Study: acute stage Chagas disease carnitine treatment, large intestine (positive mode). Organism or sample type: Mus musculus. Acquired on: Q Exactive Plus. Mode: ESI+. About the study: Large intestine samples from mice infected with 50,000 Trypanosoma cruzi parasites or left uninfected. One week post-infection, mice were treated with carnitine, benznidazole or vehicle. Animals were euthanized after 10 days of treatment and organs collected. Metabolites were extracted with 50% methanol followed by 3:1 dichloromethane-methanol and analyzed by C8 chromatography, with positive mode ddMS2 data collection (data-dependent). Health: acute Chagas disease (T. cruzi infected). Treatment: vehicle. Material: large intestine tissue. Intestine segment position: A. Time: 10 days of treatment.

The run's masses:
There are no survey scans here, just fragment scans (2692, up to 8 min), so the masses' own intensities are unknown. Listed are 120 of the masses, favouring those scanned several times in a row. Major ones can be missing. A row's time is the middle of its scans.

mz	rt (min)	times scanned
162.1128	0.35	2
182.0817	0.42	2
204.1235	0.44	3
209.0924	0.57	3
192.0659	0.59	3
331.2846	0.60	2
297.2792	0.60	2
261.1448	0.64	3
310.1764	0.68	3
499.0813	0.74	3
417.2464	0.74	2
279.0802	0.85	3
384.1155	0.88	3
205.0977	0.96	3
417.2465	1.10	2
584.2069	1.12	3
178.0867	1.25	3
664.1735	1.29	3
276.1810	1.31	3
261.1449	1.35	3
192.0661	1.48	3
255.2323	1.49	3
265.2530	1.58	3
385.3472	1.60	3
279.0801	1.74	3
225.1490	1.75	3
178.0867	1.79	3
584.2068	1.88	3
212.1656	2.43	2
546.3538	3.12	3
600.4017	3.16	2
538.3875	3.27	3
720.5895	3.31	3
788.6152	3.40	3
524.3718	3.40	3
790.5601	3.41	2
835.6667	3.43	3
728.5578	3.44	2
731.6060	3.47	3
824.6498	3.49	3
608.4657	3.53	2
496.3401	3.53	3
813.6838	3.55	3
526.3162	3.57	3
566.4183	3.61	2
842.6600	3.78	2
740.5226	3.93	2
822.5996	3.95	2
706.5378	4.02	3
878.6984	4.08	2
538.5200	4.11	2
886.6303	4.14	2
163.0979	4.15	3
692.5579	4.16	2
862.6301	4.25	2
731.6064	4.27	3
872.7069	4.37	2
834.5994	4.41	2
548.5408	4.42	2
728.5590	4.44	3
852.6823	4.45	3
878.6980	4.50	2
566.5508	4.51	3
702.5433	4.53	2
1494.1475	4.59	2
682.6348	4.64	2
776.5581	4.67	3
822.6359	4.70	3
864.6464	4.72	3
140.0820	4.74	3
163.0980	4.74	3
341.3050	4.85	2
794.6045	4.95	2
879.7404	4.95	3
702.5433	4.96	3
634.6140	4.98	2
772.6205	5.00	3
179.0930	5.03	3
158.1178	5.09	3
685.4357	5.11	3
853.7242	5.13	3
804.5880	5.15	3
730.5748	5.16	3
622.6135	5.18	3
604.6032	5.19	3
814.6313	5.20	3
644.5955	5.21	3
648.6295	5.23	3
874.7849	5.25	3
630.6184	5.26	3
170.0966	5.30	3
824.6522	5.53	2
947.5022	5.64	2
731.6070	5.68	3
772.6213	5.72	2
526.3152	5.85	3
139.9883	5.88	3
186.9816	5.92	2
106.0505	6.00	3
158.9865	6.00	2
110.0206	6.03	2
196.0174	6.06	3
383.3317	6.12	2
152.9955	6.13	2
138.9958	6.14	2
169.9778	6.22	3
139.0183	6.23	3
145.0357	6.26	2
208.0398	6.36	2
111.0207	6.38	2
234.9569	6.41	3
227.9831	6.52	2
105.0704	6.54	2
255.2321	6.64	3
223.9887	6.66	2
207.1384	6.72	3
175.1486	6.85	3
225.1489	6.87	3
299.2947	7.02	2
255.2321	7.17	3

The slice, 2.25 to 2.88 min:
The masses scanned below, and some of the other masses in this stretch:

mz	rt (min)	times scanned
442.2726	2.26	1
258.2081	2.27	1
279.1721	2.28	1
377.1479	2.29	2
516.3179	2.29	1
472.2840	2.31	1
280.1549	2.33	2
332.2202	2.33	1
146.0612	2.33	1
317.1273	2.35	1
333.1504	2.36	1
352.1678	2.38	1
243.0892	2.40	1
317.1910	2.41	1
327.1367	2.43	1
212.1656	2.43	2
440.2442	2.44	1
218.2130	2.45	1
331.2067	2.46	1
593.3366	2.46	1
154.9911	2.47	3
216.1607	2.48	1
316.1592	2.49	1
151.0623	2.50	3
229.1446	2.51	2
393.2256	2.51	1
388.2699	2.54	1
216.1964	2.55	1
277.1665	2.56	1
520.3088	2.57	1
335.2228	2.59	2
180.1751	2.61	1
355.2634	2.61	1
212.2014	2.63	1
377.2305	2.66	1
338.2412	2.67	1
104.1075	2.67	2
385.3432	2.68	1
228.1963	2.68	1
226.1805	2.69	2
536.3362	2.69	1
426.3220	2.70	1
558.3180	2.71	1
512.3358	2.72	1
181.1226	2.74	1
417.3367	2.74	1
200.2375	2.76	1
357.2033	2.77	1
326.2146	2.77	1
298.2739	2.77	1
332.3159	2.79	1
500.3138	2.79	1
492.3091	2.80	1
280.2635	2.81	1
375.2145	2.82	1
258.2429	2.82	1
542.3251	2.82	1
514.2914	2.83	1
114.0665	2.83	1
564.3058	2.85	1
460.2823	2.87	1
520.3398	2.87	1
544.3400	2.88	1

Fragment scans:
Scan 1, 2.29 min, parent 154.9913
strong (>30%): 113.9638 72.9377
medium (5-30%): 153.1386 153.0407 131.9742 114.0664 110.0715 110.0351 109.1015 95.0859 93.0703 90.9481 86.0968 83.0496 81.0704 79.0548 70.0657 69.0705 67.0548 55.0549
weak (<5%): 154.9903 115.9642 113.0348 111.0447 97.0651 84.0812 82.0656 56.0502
Reads as iron adduct ion (FeC4H7N2O+). Confidence 0.94.

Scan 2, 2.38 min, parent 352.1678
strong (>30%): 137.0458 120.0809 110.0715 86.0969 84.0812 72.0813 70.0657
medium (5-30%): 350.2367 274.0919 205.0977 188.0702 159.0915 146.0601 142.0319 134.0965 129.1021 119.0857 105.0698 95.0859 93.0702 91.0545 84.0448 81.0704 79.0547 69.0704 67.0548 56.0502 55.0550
Fragments with one fitting formula: 159.0915 C10H11N2+, 134.0965 C9H12N+, 120.0809 C8H10N+, 119.0857 C9H11+, 110.0715 C5H8N3+, 105.0698 C8H9+, 95.0859 C7H11+, 93.0702 C7H9+, 91.0545 C7H7+, 86.0969 C5H12N+, 84.0812 C5H10N+, 84.0448 C4H6NO+, 81.0704 C6H9+, 79.0547 C6H7+, 72.0813 C4H10N+, 70.0657 C4H8N+, 69.0704 C5H9+, 67.0548 C5H7+, 56.0502 C3H6N+, 55.0550 C4H7+. Often a marker: 159.0915 (tryptophan immonium), 120.0809 (phenylalanine immonium), 110.0715 (histidine immonium); isomers are possible.

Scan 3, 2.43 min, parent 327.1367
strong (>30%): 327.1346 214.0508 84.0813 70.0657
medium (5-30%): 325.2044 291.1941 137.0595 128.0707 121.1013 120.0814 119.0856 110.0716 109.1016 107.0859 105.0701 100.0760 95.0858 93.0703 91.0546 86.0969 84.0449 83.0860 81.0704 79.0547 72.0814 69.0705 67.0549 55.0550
Fragments with one fitting formula: 121.1013 C9H13+, 120.0814 C8H10N+, 119.0856 C9H11+, 110.0716 C5H8N3+, 109.1016 C8H13+, 107.0859 C8H11+, 105.0701 C8H9+, 100.0760 C5H10NO+, 95.0858 C7H11+, 93.0703 C7H9+, 91.0546 C7H7+, 86.0969 C5H12N+, 84.0813 C5H10N+, 84.0449 C4H6NO+, 83.0860 C6H11+, 81.0704 C6H9+, 79.0547 C6H7+, 72.0814 C4H10N+, 70.0657 C4H8N+, 69.0705 C5H9+, 67.0549 C5H7+, 55.0550 C4H7+. Often a marker: 120.0814 (phenylalanine immonium), 110.0716 (histidine immonium), 91.0546 (benzyl or tropylium); isomers are possible.

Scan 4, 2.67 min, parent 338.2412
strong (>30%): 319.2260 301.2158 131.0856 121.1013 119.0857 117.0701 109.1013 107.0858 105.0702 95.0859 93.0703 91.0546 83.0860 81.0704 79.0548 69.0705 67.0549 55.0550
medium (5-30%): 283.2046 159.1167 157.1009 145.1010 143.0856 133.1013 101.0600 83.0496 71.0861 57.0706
Fragments with one fitting formula: 133.1013 C10H13+, 131.0856 C10H11+, 121.1013 C9H13+, 119.0857 C9H11+, 117.0701 C9H9+, 109.1013 C8H13+, 107.0858 C8H11+, 105.0702 C8H9+, 101.0600 C5H9O2+, 95.0859 C7H11+, 93.0703 C7H9+, 91.0546 C7H7+, 83.0860 C6H11+, 83.0496 C5H7O+, 81.0704 C6H9+, 79.0548 C6H7+, 71.0861 C5H11+, 69.0705 C5H9+, 67.0549 C5H7+, 57.0706 C4H9+, 55.0550 C4H7+. Often a marker: 91.0546 (benzyl or tropylium); isomers are possible.

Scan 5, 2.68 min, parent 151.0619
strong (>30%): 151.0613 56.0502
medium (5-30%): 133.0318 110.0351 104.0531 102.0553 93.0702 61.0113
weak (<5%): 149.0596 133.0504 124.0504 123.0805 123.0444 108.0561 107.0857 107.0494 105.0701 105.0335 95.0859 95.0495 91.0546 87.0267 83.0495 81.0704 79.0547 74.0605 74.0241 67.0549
Ion formula C6H7N4O+; adduct and structure open.

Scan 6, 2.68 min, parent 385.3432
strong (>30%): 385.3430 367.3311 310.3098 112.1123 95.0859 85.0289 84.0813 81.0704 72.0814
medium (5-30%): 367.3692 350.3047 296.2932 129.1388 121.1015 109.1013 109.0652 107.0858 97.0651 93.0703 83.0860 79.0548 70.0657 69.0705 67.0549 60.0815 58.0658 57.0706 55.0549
[M+H]+ of C22H44N2O3; a weak lead is Lys-C16:0, CCCCCCCCCCCCCCCC(=O)NC(CCCCN)C(=O)O or something close to it. Confidence 0.68. Class: Carboxylic acids and derivatives. A better scan would help confirm this.
Assigned peaks: m/z 55.0549 C4H7+; m/z 57.0706 C4H9+; m/z 58.0658 C3H8N+; m/z 60.0815 C3H10N+; m/z 67.0549 C5H7+; m/z 69.0705 C5H9+; m/z 70.0657 C4H8N+; m/z 72.0814 C4H10N+; m/z 79.0548 C6H7+; m/z 81.0704 C6H9+; m/z 83.0860 C6H11+; m/z 84.0813 C5H10N+; m/z 85.0289 C4H5O2+; m/z 93.0703 C7H9+; m/z 95.0859 C7H11+; m/z 97.0651 C6H9O+; m/z 107.0858 C8H11+; m/z 109.0652 C7H9O+; m/z 109.1013 C8H13+; m/z 112.1123 C7H14N+; m/z 121.1015 C9H13+; m/z 129.1388 C7H17N2+; m/z 310.3098 C20H40NO+ (loss of C2H5NO2); m/z 350.3047 C22H40NO2+ (loss of H2O + NH3); m/z 367.3311 C22H43N2O2+ (loss of H2O); m/z 385.3430 precursor

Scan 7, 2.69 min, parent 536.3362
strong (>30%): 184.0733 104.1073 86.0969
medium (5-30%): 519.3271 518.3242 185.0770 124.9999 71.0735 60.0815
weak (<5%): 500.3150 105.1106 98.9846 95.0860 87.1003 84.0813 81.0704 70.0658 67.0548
Ion C26H51NO8P+, likely [M+H]+ of C26H50NO8P; structure open. Confidence 0.98. Class: Glycerophospholipids.
Assigned peaks: m/z 60.0815 C3H10N+; m/z 86.0969 C5H12N+; m/z 104.1073 C5H14NO+; m/z 124.9999 C2H6O4P+; m/z 184.0733 C5H15NO4P+; m/z 518.3242 C26H49NO7P+ (loss of H2O)

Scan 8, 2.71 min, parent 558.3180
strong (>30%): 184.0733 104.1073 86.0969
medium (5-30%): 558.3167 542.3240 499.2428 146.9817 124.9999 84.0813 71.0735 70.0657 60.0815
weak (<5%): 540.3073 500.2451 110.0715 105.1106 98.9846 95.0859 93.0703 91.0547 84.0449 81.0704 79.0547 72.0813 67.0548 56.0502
Elutes with scan 7, and together they fit one molecule, C26H50NO8P, as [M+H]+ there and [M+Na]+ here. Probably PC 18:1, C26H50NO8P, as [M+Na]+. Another ion of the same compound would help confirm this. Confidence 0.75.
Assigned peaks: m/z 60.0815 C3H10N+; m/z 67.0548 C5H7+; m/z 70.0657 C4H8N+; m/z 84.0813 C5H10N+; m/z 86.0969 C5H12N+; m/z 104.1073 C5H14NO+; m/z 146.9817 C2H5NaO4P+; m/z 499.2428 C23H41NaO8P+ (loss of C3H9N); m/z 558.3167 precursor

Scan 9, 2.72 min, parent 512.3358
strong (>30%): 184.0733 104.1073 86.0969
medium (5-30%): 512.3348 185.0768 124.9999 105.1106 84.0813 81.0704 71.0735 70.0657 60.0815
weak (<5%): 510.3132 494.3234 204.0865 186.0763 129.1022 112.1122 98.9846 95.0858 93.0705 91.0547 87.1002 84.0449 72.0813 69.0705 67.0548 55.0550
Tentatively the lipid LPC 16:0;O (C24H50NO8P, [M+H]+). Confidence 0.95.
Assigned peaks: m/z 60.0815 C3H10N+; m/z 70.0657 C4H8N+; m/z 81.0704 C6H9+; m/z 84.0813 C5H10N+; m/z 86.0969 C5H12N+; m/z 104.1073 C5H14NO+; m/z 124.9999 C2H6O4P+; m/z 184.0733 C5H15NO4P+; m/z 494.3234 C24H49NO7P+ (loss of H2O); m/z 512.3348 precursor

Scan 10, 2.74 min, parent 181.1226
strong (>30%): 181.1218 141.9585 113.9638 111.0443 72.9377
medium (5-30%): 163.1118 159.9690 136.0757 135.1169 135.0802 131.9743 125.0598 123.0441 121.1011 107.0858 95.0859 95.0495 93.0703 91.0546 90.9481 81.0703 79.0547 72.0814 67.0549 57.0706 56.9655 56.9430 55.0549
Ion C11H17O2+, likely [M+H]+ of C11H16O2; structure open. Confidence 0.71.
Ranked candidates for C11H16O2 [M+H]+: 22% Dihydroactinidiolide, CC1(C)CCCC2(C)OC(=O)C=C12; 7% 3-hexyl-5-methylidenefuran-2-one, C=C1C=C(CCCCCC)C(=O)O1; 7% 5-heptylidenefuran-2-one, CCCCCCC=C1C=CC(=O)O1; 64% none of these
Assigned peaks: m/z 55.0549 C4H7+; m/z 57.0706 C4H9+; m/z 67.0549 C5H7+; m/z 79.0547 C6H7+; m/z 81.0703 C6H9+; m/z 91.0546 C7H7+ (loss of C4H10O2); m/z 93.0703 C7H9+ (loss of C4H8O2); m/z 95.0495 C6H7O+ (loss of C5H10O); m/z 95.0859 C7H11+ (loss of C4H6O2); m/z 107.0858 C8H11+ (loss of C3H6O2); m/z 111.0443 C6H7O2+ (loss of C5H10); m/z 121.1011 C9H13+ (loss of C2H4O2); m/z 123.0441 C7H7O2+ (loss of C4H10); m/z 125.0598 C7H9O2+ (loss of C4H8); m/z 135.0802 C9H11O+ (loss of C2H6O); m/z 135.1169 C10H15+ (loss of CH2O2); m/z 163.1118 C11H15O+ (loss of H2O); m/z 181.1218 precursor

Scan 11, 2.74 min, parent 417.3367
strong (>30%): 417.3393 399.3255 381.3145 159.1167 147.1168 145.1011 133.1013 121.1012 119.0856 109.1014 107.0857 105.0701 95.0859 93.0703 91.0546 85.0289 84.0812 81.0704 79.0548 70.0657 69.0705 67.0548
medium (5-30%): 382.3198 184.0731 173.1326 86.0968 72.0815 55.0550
Losses from the precursor: H2O to 399.3255. Fragments with one fitting formula: 173.1326 C13H17+, 159.1167 C12H15+, 147.1168 C11H15+, 145.1011 C11H13+, 133.1013 C10H13+, 121.1012 C9H13+, 119.0856 C9H11+, 109.1014 C8H13+, 107.0857 C8H11+, 105.0701 C8H9+, 95.0859 C7H11+, 93.0703 C7H9+, 91.0546 C7H7+, 86.0968 C5H12N+, 85.0289 C4H5O2+, 84.0812 C5H10N+, 81.0704 C6H9+, 79.0548 C6H7+, 72.0815 C4H10N+, 70.0657 C4H8N+, 69.0705 C5H9+, 67.0548 C5H7+, 55.0550 C4H7+. Often a marker: 91.0546 (benzyl or tropylium), 84.0812 (lysine or pipecolate immonium), 70.0657 (proline immonium); isomers are possible.

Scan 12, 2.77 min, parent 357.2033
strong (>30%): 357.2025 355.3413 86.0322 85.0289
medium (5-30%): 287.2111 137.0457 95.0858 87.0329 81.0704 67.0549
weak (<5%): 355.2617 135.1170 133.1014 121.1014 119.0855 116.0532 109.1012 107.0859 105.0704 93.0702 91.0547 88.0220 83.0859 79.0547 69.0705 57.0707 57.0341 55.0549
Ion formula C20H30NaO4+; adduct and structure open. Another ion of the same compound would help confirm this.

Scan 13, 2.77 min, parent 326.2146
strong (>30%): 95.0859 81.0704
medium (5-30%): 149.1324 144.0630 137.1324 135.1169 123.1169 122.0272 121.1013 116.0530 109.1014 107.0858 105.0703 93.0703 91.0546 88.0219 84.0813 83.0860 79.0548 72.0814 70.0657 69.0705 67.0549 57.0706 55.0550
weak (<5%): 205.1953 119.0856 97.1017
Tentatively S-farnesylcysteine, CC(C)=CCCC(C)=CCCC(C)=CCSCC(N)C(=O)O (C18H31NO2S, [M+H]+). Confidence 0.68. Class: Prenol lipids.
Ranked candidates for C18H31NO2S [M+H]+: 68% S-farnesylcysteine, CC(C)=CCCC(C)=CCCC(C)=CCSCC(N)C(=O)O; 8% CC(C)=CCCC(C)=CCCC(C)=CCNC(CS)C(=O)O; 24% none of these
Assigned peaks: m/z 55.0550 C4H7+; m/z 57.0706 C4H9+; m/z 67.0549 C5H7+; m/z 69.0705 C5H9+; m/z 70.0657 C4H8N+; m/z 72.0814 C4H10N+; m/z 79.0548 C6H7+; m/z 81.0704 C6H9+; m/z 83.0860 C6H11+; m/z 84.0813 C5H10N+; m/z 88.0219 C3H6NS+; m/z 91.0546 C7H7+; m/z 93.0703 C7H9+; m/z 95.0859 C7H11+; m/z 97.1017 C7H13+; m/z 105.0703 C8H9+; m/z 107.0858 C8H11+; m/z 109.1014 C8H13+; m/z 116.0530 C5H10NS+; m/z 119.0856 C9H11+; m/z 121.1013 C9H13+; m/z 122.0272 C3H8NO2S+; m/z 123.1169 C9H15+; m/z 135.1169 C10H15+; m/z 137.1324 C10H17+; m/z 149.1324 C11H17+; m/z 205.1953 C15H25+

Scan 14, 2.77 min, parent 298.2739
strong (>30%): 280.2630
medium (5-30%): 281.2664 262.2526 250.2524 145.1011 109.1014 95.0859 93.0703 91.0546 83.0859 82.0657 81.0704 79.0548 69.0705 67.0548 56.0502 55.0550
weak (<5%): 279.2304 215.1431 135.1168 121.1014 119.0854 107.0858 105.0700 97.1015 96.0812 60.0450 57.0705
Tentatively the lipid SPB 18:2;O2 (C18H35NO2, [M+H]+). A better scan would help confirm this. Confidence 0.56.
Assigned peaks: m/z 55.0550 C4H7+; m/z 56.0502 C3H6N+; m/z 67.0548 C5H7+; m/z 69.0705 C5H9+; m/z 79.0548 C6H7+; m/z 81.0704 C6H9+; m/z 82.0657 C5H8N+; m/z 83.0859 C6H11+; m/z 91.0546 C7H7+; m/z 93.0703 C7H9+; m/z 95.0859 C7H11+; m/z 107.0858 C8H11+; m/z 109.1014 C8H13+; m/z 121.1014 C9H13+; m/z 145.1011 C11H13+; m/z 250.2524 C17H32N+ (loss of CH4O2); m/z 262.2526 C18H32N+ (loss of 2 H2O); m/z 280.2630 C18H34NO+ (loss of H2O)

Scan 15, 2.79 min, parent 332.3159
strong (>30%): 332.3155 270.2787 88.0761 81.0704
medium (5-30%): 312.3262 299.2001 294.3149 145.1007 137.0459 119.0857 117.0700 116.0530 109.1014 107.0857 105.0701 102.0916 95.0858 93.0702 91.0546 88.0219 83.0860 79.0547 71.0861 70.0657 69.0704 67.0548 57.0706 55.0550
Tentative composition C19H42NO3+. Confidence 0.75.
Assigned peaks: m/z 55.0550 C4H7+; m/z 57.0706 C4H9+; m/z 67.0548 C5H7+; m/z 69.0704 C5H9+; m/z 71.0861 C5H11+; m/z 79.0547 C6H7+; m/z 81.0704 C6H9+; m/z 83.0860 C6H11+; m/z 91.0546 C7H7+; m/z 93.0702 C7H9+; m/z 95.0858 C7H11+; m/z 105.0701 C8H9+; m/z 107.0857 C8H11+; m/z 109.1014 C8H13+; m/z 119.0857 C9H11+; m/z 270.2787 C17H36NO+ (loss of C2H6O2); m/z 332.3155 precursor

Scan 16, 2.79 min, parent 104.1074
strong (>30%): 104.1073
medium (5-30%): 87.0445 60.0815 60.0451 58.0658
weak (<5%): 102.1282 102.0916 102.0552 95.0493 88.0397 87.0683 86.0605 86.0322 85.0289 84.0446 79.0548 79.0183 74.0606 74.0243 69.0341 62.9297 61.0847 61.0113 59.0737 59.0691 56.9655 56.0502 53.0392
Tentative composition C5H14NO+. Possibly formed in the source. Confidence 0.83.
Assigned peaks: m/z 56.0502 C3H6N+; m/z 58.0658 C3H8N+ (loss of C2H6O); m/z 60.0451 C2H6NO+ (loss of C3H8); m/z 60.0815 C3H10N+ (loss of C2H4O); m/z 74.0606 C3H8NO+ (loss of C2H6); m/z 104.1073 precursor

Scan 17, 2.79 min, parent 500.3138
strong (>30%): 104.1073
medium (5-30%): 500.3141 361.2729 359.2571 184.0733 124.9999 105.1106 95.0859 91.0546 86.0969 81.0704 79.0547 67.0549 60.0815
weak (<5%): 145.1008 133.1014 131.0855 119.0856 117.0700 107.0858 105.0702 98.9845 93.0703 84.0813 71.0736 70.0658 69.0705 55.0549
Elutes with scan 8, and together they fit one molecule, C26H50NO8P, as [M+Na]+ there and [M+H-2H2O]+ here. That would make the ion C26H47NO6P+.
Assigned peaks: m/z 60.0815 C3H10N+; m/z 67.0549 C5H7+; m/z 79.0547 C6H7+; m/z 81.0704 C6H9+; m/z 86.0969 C5H12N+; m/z 91.0546 C7H7+; m/z 93.0703 C7H9+; m/z 95.0859 C7H11+; m/z 104.1073 C5H14NO+; m/z 105.0702 C8H9+; m/z 124.9999 C2H6O4P+; m/z 184.0733 C5H15NO4P+; m/z 359.2571 C23H35O3+; m/z 361.2729 C23H37O3+; m/z 500.3141 precursor

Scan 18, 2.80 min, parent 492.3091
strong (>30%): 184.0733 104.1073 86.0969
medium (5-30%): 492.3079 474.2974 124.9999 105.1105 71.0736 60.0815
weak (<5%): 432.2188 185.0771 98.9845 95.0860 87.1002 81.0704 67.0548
[M+H]+ of LPC 16:2, C24H46NO7P (rule-based lipid annotation).
Assigned peaks: m/z 60.0815 C3H10N+; m/z 86.0969 C5H12N+; m/z 104.1073 C5H14NO+; m/z 124.9999 C2H6O4P+; m/z 184.0733 C5H15NO4P+; m/z 474.2974 C24H45NO6P+ (loss of H2O); m/z 492.3079 precursor

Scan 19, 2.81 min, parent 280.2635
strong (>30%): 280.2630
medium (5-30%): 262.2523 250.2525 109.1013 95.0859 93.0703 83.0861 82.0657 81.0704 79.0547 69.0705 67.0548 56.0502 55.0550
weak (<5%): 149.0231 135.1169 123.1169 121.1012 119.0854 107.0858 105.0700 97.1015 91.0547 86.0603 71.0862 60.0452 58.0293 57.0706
Appears at about the same time as scan 14, and together they fit one molecule, C18H35NO2, as [M+H]+ there and [M+H-H2O]+ here. Tentatively the lipid SPB 18:2;O2 (C18H35NO2, [M+H-H2O]+). Confidence 0.67.
Assigned peaks: m/z 55.0550 C4H7+; m/z 56.0502 C3H6N+; m/z 57.0706 C4H9+; m/z 58.0293 C2H4NO+; m/z 60.0452 C2H6NO+; m/z 67.0548 C5H7+; m/z 69.0705 C5H9+; m/z 71.0862 C5H11+; m/z 79.0547 C6H7+; m/z 81.0704 C6H9+; m/z 82.0657 C5H8N+; m/z 83.0861 C6H11+; m/z 86.0603 C4H8NO+; m/z 91.0547 C7H7+; m/z 93.0703 C7H9+; m/z 95.0859 C7H11+; m/z 97.1015 C7H13+; m/z 105.0700 C8H9+; m/z 107.0858 C8H11+; m/z 109.1013 C8H13+; m/z 119.0854 C9H11+; m/z 121.1012 C9H13+; m/z 123.1169 C9H15+; m/z 135.1169 C10H15+; m/z 250.2525 C17H32N+ (loss of CH2O); m/z 262.2523 C18H32N+ (loss of H2O); m/z 280.2630 precursor

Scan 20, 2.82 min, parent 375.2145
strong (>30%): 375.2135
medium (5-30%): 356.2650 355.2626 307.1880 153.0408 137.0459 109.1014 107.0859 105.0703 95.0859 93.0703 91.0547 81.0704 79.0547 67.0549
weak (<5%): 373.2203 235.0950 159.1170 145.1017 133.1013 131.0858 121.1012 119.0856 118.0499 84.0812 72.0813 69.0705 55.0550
Fragments with one fitting formula: 159.1170 C12H15+, 145.1017 C11H13+, 133.1013 C10H13+, 131.0858 C10H11+, 121.1012 C9H13+, 119.0856 C9H11+, 118.0499 C4H8NO3+, 109.1014 C8H13+, 107.0859 C8H11+, 105.0703 C8H9+, 95.0859 C7H11+, 93.0703 C7H9+, 91.0547 C7H7+, 84.0812 C5H10N+, 81.0704 C6H9+, 79.0547 C6H7+, 72.0813 C4H10N+, 69.0705 C5H9+, 67.0549 C5H7+, 55.0550 C4H7+. Often a marker: 91.0547 (benzyl or tropylium), 84.0812 (lysine or pipecolate immonium); isomers are possible.

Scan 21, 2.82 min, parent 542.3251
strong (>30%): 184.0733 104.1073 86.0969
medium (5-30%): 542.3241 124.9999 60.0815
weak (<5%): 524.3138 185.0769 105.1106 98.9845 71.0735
Tentative composition C26H50NNaO7P+. Another ion of the same compound would help confirm this. Confidence 0.88.
Assigned peaks: m/z 60.0815 C3H10N+; m/z 86.0969 C5H12N+; m/z 104.1073 C5H14NO+; m/z 542.3241 precursor

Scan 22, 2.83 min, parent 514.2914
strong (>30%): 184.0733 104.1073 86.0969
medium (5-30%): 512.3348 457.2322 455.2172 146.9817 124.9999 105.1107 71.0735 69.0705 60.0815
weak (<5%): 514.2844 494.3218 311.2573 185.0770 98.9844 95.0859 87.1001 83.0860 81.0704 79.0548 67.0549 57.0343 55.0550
Appears at about the same time as scan 18, and together they fit one molecule, C24H46NO7P, as [M+H]+ there and [M+Na]+ here. Going by this scan only: Tentatively the lipid LPC 18:5 (C26H44NO7P, [M+H]+). A better scan would help confirm this. Confidence 0.64.
Assigned peaks: m/z 60.0815 C3H10N+; m/z 69.0705 C5H9+; m/z 81.0704 C6H9+; m/z 86.0969 C5H12N+; m/z 104.1073 C5H14NO+; m/z 124.9999 C2H6O4P+; m/z 184.0733 C5H15NO4P+; m/z 311.2573 C19H35O3+

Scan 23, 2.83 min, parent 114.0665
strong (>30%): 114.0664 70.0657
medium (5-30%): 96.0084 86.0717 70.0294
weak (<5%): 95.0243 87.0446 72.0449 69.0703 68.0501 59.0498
Ion C4H8N3O+, likely [M+H]+ of C4H7N3O; structure open.

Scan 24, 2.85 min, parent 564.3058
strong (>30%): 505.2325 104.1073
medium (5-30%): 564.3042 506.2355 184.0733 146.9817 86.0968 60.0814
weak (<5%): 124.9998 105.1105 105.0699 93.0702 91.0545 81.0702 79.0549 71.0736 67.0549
Tentatively the lipid LPC 20:5 (C28H48NO7P, [M+Na]+). Confidence 0.50.
Assigned peaks: m/z 60.0814 C3H10N+; m/z 86.0968 C5H12N+; m/z 104.1073 C5H14NO+; m/z 146.9817 C2H5NaO4P+; m/z 505.2325 C25H39NaO7P+ (loss of C3H9N); m/z 564.3042 precursor

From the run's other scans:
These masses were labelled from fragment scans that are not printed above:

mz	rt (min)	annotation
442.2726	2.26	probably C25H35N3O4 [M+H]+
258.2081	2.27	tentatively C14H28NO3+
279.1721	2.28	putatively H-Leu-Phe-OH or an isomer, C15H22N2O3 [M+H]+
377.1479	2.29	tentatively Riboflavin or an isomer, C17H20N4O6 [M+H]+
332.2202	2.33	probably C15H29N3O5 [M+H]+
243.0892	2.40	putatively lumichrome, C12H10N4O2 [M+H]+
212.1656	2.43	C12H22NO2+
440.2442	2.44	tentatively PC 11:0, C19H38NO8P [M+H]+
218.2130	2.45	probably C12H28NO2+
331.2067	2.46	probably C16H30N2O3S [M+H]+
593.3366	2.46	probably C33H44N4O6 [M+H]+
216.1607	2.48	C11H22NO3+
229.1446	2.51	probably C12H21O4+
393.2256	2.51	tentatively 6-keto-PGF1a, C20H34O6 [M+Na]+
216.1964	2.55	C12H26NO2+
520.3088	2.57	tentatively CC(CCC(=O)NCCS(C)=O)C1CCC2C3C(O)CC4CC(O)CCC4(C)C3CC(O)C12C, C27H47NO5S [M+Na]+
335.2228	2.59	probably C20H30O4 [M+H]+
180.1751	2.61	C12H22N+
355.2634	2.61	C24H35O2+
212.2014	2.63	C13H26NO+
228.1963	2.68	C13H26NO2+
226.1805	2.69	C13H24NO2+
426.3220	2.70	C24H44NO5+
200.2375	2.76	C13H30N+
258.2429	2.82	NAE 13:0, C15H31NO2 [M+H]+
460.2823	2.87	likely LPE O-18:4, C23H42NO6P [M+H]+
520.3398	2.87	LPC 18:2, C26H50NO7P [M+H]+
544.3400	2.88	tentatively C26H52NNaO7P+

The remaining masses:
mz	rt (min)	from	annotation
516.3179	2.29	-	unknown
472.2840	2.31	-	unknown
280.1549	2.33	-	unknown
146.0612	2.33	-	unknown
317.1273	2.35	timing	probably [M+K]+ of the molecule that gives 279.1721 (putatively H-Leu-Phe-OH or an isomer)
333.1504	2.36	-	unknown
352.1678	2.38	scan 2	unknown
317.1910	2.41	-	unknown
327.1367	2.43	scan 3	unknown
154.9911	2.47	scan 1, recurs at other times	probably an iron adduct ion (perhaps background, or a peak's tail)
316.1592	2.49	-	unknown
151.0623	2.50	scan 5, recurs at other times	probably C6H7N4O+ (perhaps background, or a peak's tail)
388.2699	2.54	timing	probably [M+NH4]+ of the molecule that gives 393.2256 (tentatively 6-keto-PGF1a)
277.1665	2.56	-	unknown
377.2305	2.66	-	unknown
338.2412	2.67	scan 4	unknown
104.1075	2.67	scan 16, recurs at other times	tentatively C5H14NO+ (perhaps background, or a peak's tail)
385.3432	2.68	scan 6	tentatively Lys-C16:0 or an isomer, C22H44N2O3 [M+H]+
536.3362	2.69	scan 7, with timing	probably [M+H]+ of the molecule that gives 558.3180 (likely PC 18:1)
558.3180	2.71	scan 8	likely PC 18:1, C26H50NO8P [M+Na]+
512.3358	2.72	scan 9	tentatively LPC 16:0;O, C24H50NO8P [M+H]+
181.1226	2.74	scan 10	probably C11H16O2 [M+H]+
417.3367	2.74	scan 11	unknown
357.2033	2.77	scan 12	probably C20H30NaO4+
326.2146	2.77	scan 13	tentatively S-farnesylcysteine, C18H31NO2S [M+H]+
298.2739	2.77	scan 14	tentatively SPB 18:2;O2, C18H35NO2 [M+H]+
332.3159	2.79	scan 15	tentatively C19H42NO3+
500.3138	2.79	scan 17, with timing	probably [M+H-2H2O]+ of the molecule that gives 558.3180 (likely PC 18:1)
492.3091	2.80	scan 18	LPC 16:2, C24H46NO7P [M+H]+
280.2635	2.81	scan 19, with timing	probably [M+H-H2O]+ of the molecule that gives 298.2739 (tentatively SPB 18:2;O2)
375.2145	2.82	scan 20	unknown
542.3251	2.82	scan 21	tentatively C26H50NNaO7P+
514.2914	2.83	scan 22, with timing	tentatively LPC 18:5, C26H44NO7P [M+H]+, though it may just be [M+Na]+ of the molecule that gives 492.3091 (LPC 16:2)
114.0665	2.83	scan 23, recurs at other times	probably C4H7N3O [M+H]+ (perhaps background, or a peak's tail)
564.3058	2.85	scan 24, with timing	tentatively LPC 20:5, C28H48NO7P [M+Na]+, though it may just be [M+2Na-H]+ of the molecule that gives 520.3398 (LPC 18:2)

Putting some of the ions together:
- At 2.28 min, 2 masses probably come from one molecule, putatively H-Leu-Phe-OH or an isomer (C15H22N2O3): 279.1721 [M+H]+ and 317.1273 [M+K]+.
- At 2.51 min, 2 masses probably come from one molecule, tentatively 6-keto-PGF1a (C20H34O6): 393.2256 [M+Na]+ and 388.2699 [M+NH4]+.
- At 2.71 min, 3 masses probably come from one molecule, likely PC 18:1 (C26H50NO8P): 558.3180 [M+Na]+, 536.3362 [M+H]+ and 500.3138 [M+H-2H2O]+.
- At 2.77 min, 2 masses probably come from one molecule, tentatively SPB 18:2;O2 (C18H35NO2): 298.2739 [M+H]+ and 280.2635 [M+H-H2O]+.